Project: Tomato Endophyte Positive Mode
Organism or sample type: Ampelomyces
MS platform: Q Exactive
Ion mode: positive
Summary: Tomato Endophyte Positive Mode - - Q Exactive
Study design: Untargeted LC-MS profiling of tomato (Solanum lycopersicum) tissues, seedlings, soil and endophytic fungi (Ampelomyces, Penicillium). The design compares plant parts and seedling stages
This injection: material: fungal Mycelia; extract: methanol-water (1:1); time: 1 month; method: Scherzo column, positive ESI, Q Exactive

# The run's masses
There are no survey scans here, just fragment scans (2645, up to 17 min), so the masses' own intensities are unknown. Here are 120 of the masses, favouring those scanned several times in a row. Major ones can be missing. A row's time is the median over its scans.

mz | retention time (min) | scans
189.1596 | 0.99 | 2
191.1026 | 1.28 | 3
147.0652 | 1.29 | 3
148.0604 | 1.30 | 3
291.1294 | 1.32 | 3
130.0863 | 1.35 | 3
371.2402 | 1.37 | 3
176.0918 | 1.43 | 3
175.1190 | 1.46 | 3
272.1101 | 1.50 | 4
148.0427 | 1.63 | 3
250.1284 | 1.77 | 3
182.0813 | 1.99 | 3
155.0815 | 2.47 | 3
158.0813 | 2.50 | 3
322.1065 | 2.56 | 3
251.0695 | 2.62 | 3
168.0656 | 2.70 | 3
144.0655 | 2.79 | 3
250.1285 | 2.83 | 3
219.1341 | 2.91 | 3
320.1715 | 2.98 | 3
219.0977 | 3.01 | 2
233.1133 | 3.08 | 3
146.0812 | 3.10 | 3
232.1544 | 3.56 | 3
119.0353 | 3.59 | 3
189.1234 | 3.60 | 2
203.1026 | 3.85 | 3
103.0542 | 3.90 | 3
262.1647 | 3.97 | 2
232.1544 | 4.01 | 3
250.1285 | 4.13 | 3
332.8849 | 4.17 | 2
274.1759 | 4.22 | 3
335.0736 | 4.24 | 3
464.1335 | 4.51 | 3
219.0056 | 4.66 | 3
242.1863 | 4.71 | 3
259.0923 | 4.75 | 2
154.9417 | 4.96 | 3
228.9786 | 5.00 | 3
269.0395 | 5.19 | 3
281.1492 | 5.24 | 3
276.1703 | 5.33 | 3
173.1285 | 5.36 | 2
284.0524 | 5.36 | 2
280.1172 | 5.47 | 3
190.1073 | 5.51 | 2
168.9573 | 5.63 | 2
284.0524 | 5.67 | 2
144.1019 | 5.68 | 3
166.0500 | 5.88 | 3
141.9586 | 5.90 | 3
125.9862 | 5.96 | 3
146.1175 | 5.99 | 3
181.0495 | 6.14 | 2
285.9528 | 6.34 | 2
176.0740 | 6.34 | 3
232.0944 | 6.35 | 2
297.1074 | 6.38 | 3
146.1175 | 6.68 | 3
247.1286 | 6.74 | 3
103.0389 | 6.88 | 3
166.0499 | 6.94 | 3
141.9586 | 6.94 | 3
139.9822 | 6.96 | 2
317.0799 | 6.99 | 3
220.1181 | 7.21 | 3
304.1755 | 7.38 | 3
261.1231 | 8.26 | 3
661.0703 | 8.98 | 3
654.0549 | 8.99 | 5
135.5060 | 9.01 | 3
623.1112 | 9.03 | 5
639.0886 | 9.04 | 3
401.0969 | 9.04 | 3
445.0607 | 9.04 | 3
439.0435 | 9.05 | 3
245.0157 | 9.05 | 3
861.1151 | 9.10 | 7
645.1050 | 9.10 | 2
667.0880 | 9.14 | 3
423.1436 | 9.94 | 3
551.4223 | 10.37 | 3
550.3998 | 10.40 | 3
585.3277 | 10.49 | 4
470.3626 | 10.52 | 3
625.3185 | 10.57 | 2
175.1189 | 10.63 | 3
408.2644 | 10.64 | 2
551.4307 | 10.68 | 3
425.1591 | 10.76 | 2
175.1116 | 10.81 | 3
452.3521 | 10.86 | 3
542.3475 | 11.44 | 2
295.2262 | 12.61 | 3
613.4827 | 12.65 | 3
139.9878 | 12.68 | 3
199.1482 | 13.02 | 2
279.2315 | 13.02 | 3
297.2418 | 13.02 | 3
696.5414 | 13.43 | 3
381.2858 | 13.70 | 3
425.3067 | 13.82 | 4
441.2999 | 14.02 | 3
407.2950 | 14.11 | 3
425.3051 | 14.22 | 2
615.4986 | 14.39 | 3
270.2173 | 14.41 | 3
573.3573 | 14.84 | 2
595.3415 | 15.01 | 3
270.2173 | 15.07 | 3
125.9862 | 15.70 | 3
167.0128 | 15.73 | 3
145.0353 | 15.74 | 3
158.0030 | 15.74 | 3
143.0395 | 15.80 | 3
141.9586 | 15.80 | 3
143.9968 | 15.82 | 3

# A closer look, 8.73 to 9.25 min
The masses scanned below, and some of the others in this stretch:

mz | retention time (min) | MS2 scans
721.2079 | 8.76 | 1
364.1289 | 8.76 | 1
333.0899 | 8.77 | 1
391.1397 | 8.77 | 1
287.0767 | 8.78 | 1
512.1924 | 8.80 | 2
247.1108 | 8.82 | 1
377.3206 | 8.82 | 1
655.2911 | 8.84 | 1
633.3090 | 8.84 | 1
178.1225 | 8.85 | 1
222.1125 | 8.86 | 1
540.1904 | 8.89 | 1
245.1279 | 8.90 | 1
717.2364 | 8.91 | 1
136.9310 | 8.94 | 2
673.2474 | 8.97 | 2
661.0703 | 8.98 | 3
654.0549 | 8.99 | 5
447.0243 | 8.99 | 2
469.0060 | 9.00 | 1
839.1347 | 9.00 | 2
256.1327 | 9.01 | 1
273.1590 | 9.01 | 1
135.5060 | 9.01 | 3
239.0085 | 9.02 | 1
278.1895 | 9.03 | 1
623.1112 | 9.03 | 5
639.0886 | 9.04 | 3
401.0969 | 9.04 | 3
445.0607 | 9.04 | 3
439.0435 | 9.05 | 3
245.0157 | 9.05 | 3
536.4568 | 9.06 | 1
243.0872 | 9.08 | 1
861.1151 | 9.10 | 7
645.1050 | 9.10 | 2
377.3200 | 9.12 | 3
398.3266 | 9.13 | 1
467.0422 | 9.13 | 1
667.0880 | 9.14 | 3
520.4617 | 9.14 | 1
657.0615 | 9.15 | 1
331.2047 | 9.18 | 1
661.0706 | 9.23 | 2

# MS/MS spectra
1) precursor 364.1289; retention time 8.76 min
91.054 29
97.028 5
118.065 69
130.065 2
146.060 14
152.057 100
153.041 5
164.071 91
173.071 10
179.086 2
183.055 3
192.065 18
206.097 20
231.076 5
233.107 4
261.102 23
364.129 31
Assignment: The ion is C20H18N3O4+. Confidence 0.91.
Peak assignments:
91.054 = C7H7+
97.028 = C5H5O2+
118.065 = C8H8N+
146.060 = C9H8NO+
164.071 = C9H10NO2+
173.071 = C10H9N2O+
192.065 = C10H10NO3+
206.097 = C15H12N+
231.076 = C12H11N2O3+
233.107 = C16H13N2+
261.102 = C17H13N2O+
364.129 = C20H18N3O4+ precursor

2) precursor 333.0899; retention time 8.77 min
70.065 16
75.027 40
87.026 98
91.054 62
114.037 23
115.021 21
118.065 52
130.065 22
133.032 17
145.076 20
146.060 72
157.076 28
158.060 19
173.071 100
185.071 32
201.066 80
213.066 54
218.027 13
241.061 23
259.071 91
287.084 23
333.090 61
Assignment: Tentative composition C16H17N2O4S+. Confidence 0.69.
Peak assignments:
70.065 = C4H8N+
75.027 = C3H7S+
87.026 = C4H7S+
91.054 = C7H7+
114.037 = C5H8NS+
115.021 = C5H7OS+
118.065 = C8H8N+
130.065 = C9H8N+
133.032 = C5H9O2S+
145.076 = C9H9N2+
146.060 = C9H8NO+
157.076 = C10H9N2+
158.060 = C10H8NO+
173.071 = C10H9N2O+
185.071 = C11H9N2O+
201.066 = C11H9N2O2+
213.066 = C12H9N2O2+
218.027 = C11H8NO2S+
241.061 = C13H9N2O3+
259.071 = C13H11N2O4+
287.084 = C15H15N2O2S+
333.090 = C16H17N2O4S+ precursor

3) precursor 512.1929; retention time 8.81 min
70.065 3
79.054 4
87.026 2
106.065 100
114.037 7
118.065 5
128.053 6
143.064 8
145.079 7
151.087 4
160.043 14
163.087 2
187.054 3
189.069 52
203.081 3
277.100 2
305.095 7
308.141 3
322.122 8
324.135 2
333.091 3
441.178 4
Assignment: C25H30N5O5S+; most likely C25H29N5O5S as [M+H]+. No structure assigned. Confidence 0.92.
Peak assignments:
106.065 = C7H8N+
114.037 = C5H8NS+
118.065 = C8H8N+
128.053 = C6H10NS+
143.064 = C6H11N2S+
145.079 = C6H13N2S+
160.043 = C6H10NO2S+

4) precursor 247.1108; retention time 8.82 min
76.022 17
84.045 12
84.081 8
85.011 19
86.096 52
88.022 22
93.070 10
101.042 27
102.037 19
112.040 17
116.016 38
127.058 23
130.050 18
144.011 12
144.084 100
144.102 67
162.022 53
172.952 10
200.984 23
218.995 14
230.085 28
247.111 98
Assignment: C10H19N2O3S+; most likely C10H18N2O3S as [M+H]+. No structure assigned. Confidence 0.95.
Chance of each structure for C10H18N2O3S [M+H]+:
CC(C)CC1NC(C(=O)NCC(=O)O)CS1 0.41
CCCCC1NC(C(=O)NCC(=O)O)CS1 (in silico) 0.03
none of these 0.56
Peak assignments:
76.022 = C2H6NS+
84.045 = C4H6NO+
84.081 = C5H10N+
85.011 = C4H5S+
86.096 = C5H12N+
88.022 = C3H6NS+
93.070 = C7H9+
101.042 = C5H9S+
102.037 = C4H8NS+
112.040 = C5H6NO2+
116.016 = C4H6NOS+
127.058 = C7H11S+
130.050 = C5H8NO3+
144.011 = C5H6NO2S+
144.084 = C7H14NS+
144.102 = C7H14NO2+
162.022 = C5H8NO3S+
230.085 = C10H16NO3S+
247.111 = C10H19N2O3S+ precursor

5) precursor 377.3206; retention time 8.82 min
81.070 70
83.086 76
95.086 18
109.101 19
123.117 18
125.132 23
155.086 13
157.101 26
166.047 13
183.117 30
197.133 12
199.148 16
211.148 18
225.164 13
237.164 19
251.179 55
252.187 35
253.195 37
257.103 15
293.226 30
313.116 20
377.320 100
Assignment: The ion is C28H41+. Confidence 0.94.
Chance of each structure:
CC(C)C(C)C=CC(C)C1CCC2C3=CC=C4C=CCCC4(C)C3=CCC21C as [M+H]+ 0.10
1alpha-hydroxyvitamin D2, C=C1C(=CC=C2CCCC3(C)C2CCC3C(C)C=CC(C)C(C)C)CC(O)CC1O as [M+H-2H2O]+ 0.03
none of these 0.87
Peak assignments:
81.070 = C6H9+
83.086 = C6H11+
95.086 = C7H11+
109.101 = C8H13+
123.117 = C9H15+
125.132 = C9H17+
155.086 = C12H11+
157.101 = C12H13+
183.117 = C14H15+
197.133 = C15H17+
199.148 = C15H19+
211.148 = C16H19+
225.164 = C17H21+
237.164 = C18H21+
251.179 = C19H23+
252.187 = C19H24+•
253.195 = C19H25+
293.226 = C22H29+
377.320 = C28H41+ precursor

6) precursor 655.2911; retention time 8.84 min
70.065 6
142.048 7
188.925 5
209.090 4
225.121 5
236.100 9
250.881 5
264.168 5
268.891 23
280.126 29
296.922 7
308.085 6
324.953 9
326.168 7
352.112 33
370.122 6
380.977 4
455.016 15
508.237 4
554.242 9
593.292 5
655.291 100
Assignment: By mass alone: 70.065 C4H8N+.

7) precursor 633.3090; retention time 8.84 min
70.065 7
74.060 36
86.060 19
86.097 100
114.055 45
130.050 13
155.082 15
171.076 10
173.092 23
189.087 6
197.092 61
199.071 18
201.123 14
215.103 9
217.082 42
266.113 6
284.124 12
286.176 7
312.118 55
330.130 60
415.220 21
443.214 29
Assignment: By mass alone: 173.092 C7H13N2O3+, 171.076 C7H11N2O3+, 155.082 C7H11N2O2+, 130.050 C5H8NO3+, 114.055 C5H8NO2+, 86.097 C5H12N+, 86.060 C4H8NO+, 74.060 C3H8NO+, 70.065 C4H8N+.

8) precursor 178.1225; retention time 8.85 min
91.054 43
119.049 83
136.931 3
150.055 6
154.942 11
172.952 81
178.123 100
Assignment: The ion is C11H16NO+. Confidence 1.00.
Chance of each structure for C11H16NO [M]+:
(2-formylphenyl)methyl-trimethylazanium, C[N+](C)(C)Cc1ccccc1C=O 0.25
[(E)-2-(4-hydroxyphenyl)ethenyl]-trimethylazanium, C[N+](C)(C)C=Cc1ccc(O)cc1 0.06
trimethyl(phenacyl)azanium, C[N+](C)(C)CC(=O)c1ccccc1 0.05
trimethyl-(4-methylbenzoyl)azanium, Cc1ccc(C(=O)[N+](C)(C)C)cc1 0.04
none of these 0.60
Peak assignments:
91.054 = C7H7+
119.049 = C8H7O+
178.123 = C11H16NO+ precursor

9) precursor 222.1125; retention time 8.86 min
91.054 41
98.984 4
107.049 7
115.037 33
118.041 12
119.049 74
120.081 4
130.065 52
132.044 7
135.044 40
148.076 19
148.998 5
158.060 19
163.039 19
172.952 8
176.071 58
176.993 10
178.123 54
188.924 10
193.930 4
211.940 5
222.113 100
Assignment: The ion is C12H16NO3+. Confidence 1.00.
Peak assignments:
91.054 = C7H7+
107.049 = C7H7O+
118.041 = C8H6O+•
119.049 = C8H7O+
120.081 = C8H10N+
130.065 = C9H8N+
132.044 = C8H6NO+
135.044 = C8H7O2+
148.076 = C9H10NO+
158.060 = C10H8NO+
163.039 = C9H7O3+
176.071 = C10H10NO2+
178.123 = C11H16NO+
222.113 = C12H16NO3+ precursor

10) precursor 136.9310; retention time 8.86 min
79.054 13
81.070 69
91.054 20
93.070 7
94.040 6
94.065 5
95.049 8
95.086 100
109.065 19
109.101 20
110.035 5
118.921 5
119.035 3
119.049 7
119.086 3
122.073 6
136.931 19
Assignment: No confident match or formula.

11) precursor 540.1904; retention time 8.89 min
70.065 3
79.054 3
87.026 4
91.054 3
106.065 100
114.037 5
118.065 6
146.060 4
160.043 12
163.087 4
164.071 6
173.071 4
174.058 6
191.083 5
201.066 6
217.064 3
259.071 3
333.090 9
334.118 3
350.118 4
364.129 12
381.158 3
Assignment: C26H30N5O6S+; most likely C26H29N5O6S as [M+H]+. No structure assigned. Confidence 0.96. Class: Peptidomimetics.
Peak assignments:
106.065 = C7H8N+
114.037 = C5H8NS+
118.065 = C8H8N+
160.043 = C6H10NO2S+
163.087 = C9H11N2O+
164.071 = C9H10NO2+
173.071 = C10H9N2O+
174.058 = C7H12NO2S+

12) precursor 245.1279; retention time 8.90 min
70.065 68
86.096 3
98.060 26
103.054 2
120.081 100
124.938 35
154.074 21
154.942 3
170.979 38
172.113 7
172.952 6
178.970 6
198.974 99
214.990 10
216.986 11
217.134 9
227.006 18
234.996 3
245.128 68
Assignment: C14H17N2O2+; most likely C14H16N2O2 as [M+H]+. No structure assigned. Confidence 0.88. Class: Carboxylic acids and derivatives.
Chance of each structure:
cyclo(L-Phe-D-Pro), O=C1NC(Cc2ccccc2)C(=O)N2CCCC12 as [M+H]+ 0.33
Prolylyphenylalanine, O=C(O)C(Cc1ccccc1)NC(=O)C1CCCN1 as [M+H-H2O]+ 0.05
none of these 0.62
Peak assignments:
70.065 = C4H8N+
98.060 = C5H8NO+
120.081 = C8H10N+
154.074 = C7H10N2O2+•
172.113 = C12H14N+
217.134 = C13H17N2O+
245.128 = C14H17N2O2+ precursor

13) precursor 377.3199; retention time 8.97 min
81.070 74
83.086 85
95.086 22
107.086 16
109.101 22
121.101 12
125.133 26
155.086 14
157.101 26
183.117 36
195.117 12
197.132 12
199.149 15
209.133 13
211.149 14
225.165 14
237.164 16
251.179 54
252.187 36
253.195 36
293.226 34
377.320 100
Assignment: The ion is C28H41+. Confidence 0.94. Class: Steroids and steroid derivatives.
Chance of each structure:
CC(C)C(C)C=CC(C)C1CCC2C3=CC=C4C=CCCC4(C)C3=CCC21C as [M+H]+ 0.10
1alpha-hydroxyvitamin D2, C=C1C(=CC=C2CCCC3(C)C2CCC3C(C)C=CC(C)C(C)C)CC(O)CC1O as [M+H-2H2O]+ 0.03
none of these 0.87
Peak assignments:
81.070 = C6H9+
83.086 = C6H11+
95.086 = C7H11+
107.086 = C8H11+
109.101 = C8H13+
121.101 = C9H13+
125.133 = C9H17+
155.086 = C12H11+
157.101 = C12H13+
183.117 = C14H15+
195.117 = C15H15+
197.132 = C15H17+
199.149 = C15H19+
209.133 = C16H17+
211.149 = C16H19+
225.165 = C17H21+
237.164 = C18H21+
251.179 = C19H23+
252.187 = C19H24+•
253.195 = C19H25+
293.226 = C22H29+
377.320 = C28H41+ precursor

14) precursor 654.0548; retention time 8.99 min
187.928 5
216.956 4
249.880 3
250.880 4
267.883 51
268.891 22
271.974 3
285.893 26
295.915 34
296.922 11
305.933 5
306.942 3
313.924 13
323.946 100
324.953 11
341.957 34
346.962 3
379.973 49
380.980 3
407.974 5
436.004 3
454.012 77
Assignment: Likely inorganic or metal-containing ion. Confidence 0.80.

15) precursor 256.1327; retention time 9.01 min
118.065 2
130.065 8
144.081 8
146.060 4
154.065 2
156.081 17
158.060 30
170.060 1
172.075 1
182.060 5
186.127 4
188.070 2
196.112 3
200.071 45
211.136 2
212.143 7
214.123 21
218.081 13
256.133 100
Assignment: The ion is C16H18NO2+. Confidence 0.99.
Peak assignments:
118.065 = C8H8N+
130.065 = C9H8N+
144.081 = C10H10N+
146.060 = C9H8NO+
156.081 = C11H10N+
158.060 = C10H8NO+
182.060 = C12H8NO+
186.127 = C13H16N+
196.112 = C14H14N+
200.071 = C12H10NO2+
212.143 = C15H18N+
214.123 = C14H16NO+
256.133 = C16H18NO2+ precursor

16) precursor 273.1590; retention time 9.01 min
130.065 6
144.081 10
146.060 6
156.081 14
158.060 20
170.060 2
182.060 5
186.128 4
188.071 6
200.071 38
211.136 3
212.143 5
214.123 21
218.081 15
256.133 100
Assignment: C16H21N2O2+; most likely C16H20N2O2 as [M+H]+. No structure assigned. Confidence 0.99. Class: Indoles and derivatives.
Chance of each structure for C16H20N2O2 [M+H]+:
7-(3-methylbut-2-enyl)-tryptophan, CC(C)=CCc1cccc2c(CC(N)C(=O)O)c[nH]c12 0.15
CC(C)=CCc1cccc2[nH]cc(CC(N)C(=O)O)c12 0.15
none of these 0.70
Peak assignments:
130.065 = C9H8N+
144.081 = C10H10N+
146.060 = C9H8NO+
156.081 = C11H10N+
158.060 = C10H8NO+
188.071 = C11H10NO2+
200.071 = C12H10NO2+
212.143 = C15H18N+
214.123 = C14H16NO+
256.133 = C16H18NO2+

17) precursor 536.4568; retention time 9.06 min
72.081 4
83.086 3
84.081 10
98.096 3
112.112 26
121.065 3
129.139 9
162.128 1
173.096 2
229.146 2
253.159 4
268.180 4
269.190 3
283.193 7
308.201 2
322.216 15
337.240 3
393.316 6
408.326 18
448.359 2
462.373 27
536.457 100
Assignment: Tentative composition C35H58N3O+. Confidence 0.53.
Peak assignments:
72.081 = C4H10N+
83.086 = C6H11+
84.081 = C5H10N+
98.096 = C6H12N+
112.112 = C7H14N+
121.065 = C8H9O+
129.139 = C7H17N2+
162.128 = C11H16N+
173.096 = C12H13O+
253.159 = C18H21O+
268.180 = C17H22N3+
269.190 = C19H25O+
283.193 = C19H25NO+•
308.201 = C21H26NO+
322.216 = C22H28NO+
337.240 = C23H31NO+•
393.316 = C28H41O+
408.326 = C28H42NO+
448.359 = C31H46NO+
462.373 = C32H48NO+
536.457 = C35H58N3O+ precursor

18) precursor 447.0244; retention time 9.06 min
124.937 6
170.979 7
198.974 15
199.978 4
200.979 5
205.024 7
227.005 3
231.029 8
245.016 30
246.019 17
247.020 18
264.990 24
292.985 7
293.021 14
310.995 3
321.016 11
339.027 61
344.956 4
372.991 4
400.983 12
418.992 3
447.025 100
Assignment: Precursor loses C2H6O to 400.983. Formula candidates: C11H12N4NaO14+, score 0.11.

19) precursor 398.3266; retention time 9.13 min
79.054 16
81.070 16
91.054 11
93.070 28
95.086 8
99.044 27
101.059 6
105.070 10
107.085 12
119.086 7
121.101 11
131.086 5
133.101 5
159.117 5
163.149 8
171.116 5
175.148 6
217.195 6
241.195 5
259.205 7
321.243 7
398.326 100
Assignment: The ion is C23H44NO4+. Confidence 0.96.
Peak assignments:
79.054 = C6H7+
81.070 = C6H9+
91.054 = C7H7+
93.070 = C7H9+
95.086 = C7H11+
99.044 = C5H7O2+
101.059 = C5H9O2+
105.070 = C8H9+
107.085 = C8H11+
119.086 = C9H11+
121.101 = C9H13+
131.086 = C10H11+
133.101 = C10H13+
159.117 = C12H15+
163.149 = C12H19+
171.116 = C13H15+
175.148 = C13H19+
217.195 = C16H25+
321.243 = C20H33O3+
398.326 = C23H44NO4+ precursor

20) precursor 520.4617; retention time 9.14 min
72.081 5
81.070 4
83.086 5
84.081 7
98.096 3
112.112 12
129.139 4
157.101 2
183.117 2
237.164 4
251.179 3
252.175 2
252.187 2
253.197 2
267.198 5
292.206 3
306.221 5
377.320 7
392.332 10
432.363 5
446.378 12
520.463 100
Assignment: By mass alone: 157.101 C12H13+, 129.139 C7H17N2+, 112.112 C7H14N+, 98.096 C6H12N+, 84.081 C5H10N+, 83.086 C6H11+, 81.070 C6H9+, 72.081 C4H10N+. Formula candidates: C35H58N3+, score 0.09.

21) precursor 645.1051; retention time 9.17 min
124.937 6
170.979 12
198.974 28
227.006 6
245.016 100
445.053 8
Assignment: Formula candidates: C24H25N2O19+, score 0.12.

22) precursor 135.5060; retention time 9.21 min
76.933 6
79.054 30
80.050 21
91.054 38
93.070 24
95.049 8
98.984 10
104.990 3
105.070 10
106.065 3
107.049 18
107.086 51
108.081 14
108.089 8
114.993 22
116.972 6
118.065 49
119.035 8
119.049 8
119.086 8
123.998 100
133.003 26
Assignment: No confident match or formula.

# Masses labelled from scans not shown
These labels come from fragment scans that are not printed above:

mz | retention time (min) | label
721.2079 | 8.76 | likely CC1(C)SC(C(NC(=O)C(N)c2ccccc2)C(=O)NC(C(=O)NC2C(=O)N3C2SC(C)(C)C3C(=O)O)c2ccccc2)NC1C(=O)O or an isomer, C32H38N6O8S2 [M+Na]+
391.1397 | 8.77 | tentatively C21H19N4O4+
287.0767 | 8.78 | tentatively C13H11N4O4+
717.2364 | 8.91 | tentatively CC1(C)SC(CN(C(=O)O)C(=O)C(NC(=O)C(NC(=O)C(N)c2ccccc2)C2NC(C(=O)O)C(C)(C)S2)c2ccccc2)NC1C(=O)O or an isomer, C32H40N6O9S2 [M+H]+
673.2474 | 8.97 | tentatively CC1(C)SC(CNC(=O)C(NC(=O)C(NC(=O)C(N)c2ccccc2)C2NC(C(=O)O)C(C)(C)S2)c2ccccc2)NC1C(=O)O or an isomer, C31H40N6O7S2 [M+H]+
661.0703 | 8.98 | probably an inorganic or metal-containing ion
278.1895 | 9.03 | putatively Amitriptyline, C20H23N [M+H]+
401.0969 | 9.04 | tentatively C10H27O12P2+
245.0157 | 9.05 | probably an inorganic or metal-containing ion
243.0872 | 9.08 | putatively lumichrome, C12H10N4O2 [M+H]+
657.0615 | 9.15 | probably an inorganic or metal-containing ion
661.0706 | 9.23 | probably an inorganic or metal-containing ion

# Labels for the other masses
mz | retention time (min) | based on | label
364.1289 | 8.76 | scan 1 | C20H18N3O4+
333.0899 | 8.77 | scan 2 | tentatively C16H17N2O4S+
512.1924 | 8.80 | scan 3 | probably C25H29N5O5S [M+H]+
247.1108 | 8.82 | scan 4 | probably C10H18N2O3S [M+H]+
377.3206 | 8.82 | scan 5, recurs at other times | C28H41+ (perhaps background, or a peak's tail)
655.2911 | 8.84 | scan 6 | unlabelled
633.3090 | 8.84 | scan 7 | unlabelled
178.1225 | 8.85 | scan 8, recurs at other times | C11H16NO+ (perhaps background, or a peak's tail)
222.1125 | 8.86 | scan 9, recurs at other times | C12H16NO3+ (perhaps background, or a peak's tail)
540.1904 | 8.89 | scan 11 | probably C26H29N5O6S [M+H]+
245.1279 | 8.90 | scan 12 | probably C14H16N2O2 [M+H]+
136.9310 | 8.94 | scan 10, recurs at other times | unlabelled (perhaps background, or a peak's tail)
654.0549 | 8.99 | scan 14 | probably an inorganic or metal-containing ion
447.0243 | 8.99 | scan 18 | unlabelled
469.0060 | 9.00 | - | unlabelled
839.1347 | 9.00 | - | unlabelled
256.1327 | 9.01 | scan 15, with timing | probably [M+H-NH3]+ of the molecule that gives 273.1590 (C16H20N2O2)
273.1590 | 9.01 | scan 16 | probably C16H20N2O2 [M+H]+
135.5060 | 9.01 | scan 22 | unlabelled
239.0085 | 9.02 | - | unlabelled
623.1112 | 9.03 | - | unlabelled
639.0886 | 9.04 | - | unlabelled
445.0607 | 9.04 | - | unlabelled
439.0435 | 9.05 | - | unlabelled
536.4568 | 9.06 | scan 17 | tentatively C35H58N3O+
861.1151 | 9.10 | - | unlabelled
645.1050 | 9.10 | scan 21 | unlabelled
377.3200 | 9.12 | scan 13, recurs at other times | C28H41+ (perhaps background, or a peak's tail)
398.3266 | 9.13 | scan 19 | C23H44NO4+
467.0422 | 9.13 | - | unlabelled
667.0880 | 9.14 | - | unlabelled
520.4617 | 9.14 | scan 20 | unlabelled
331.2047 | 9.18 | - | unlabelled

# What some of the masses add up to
- At 9.01 min, 2 masses probably come from one molecule, C16H20N2O2: 273.1590 [M+H]+ and 256.1327 [M+H-NH3]+.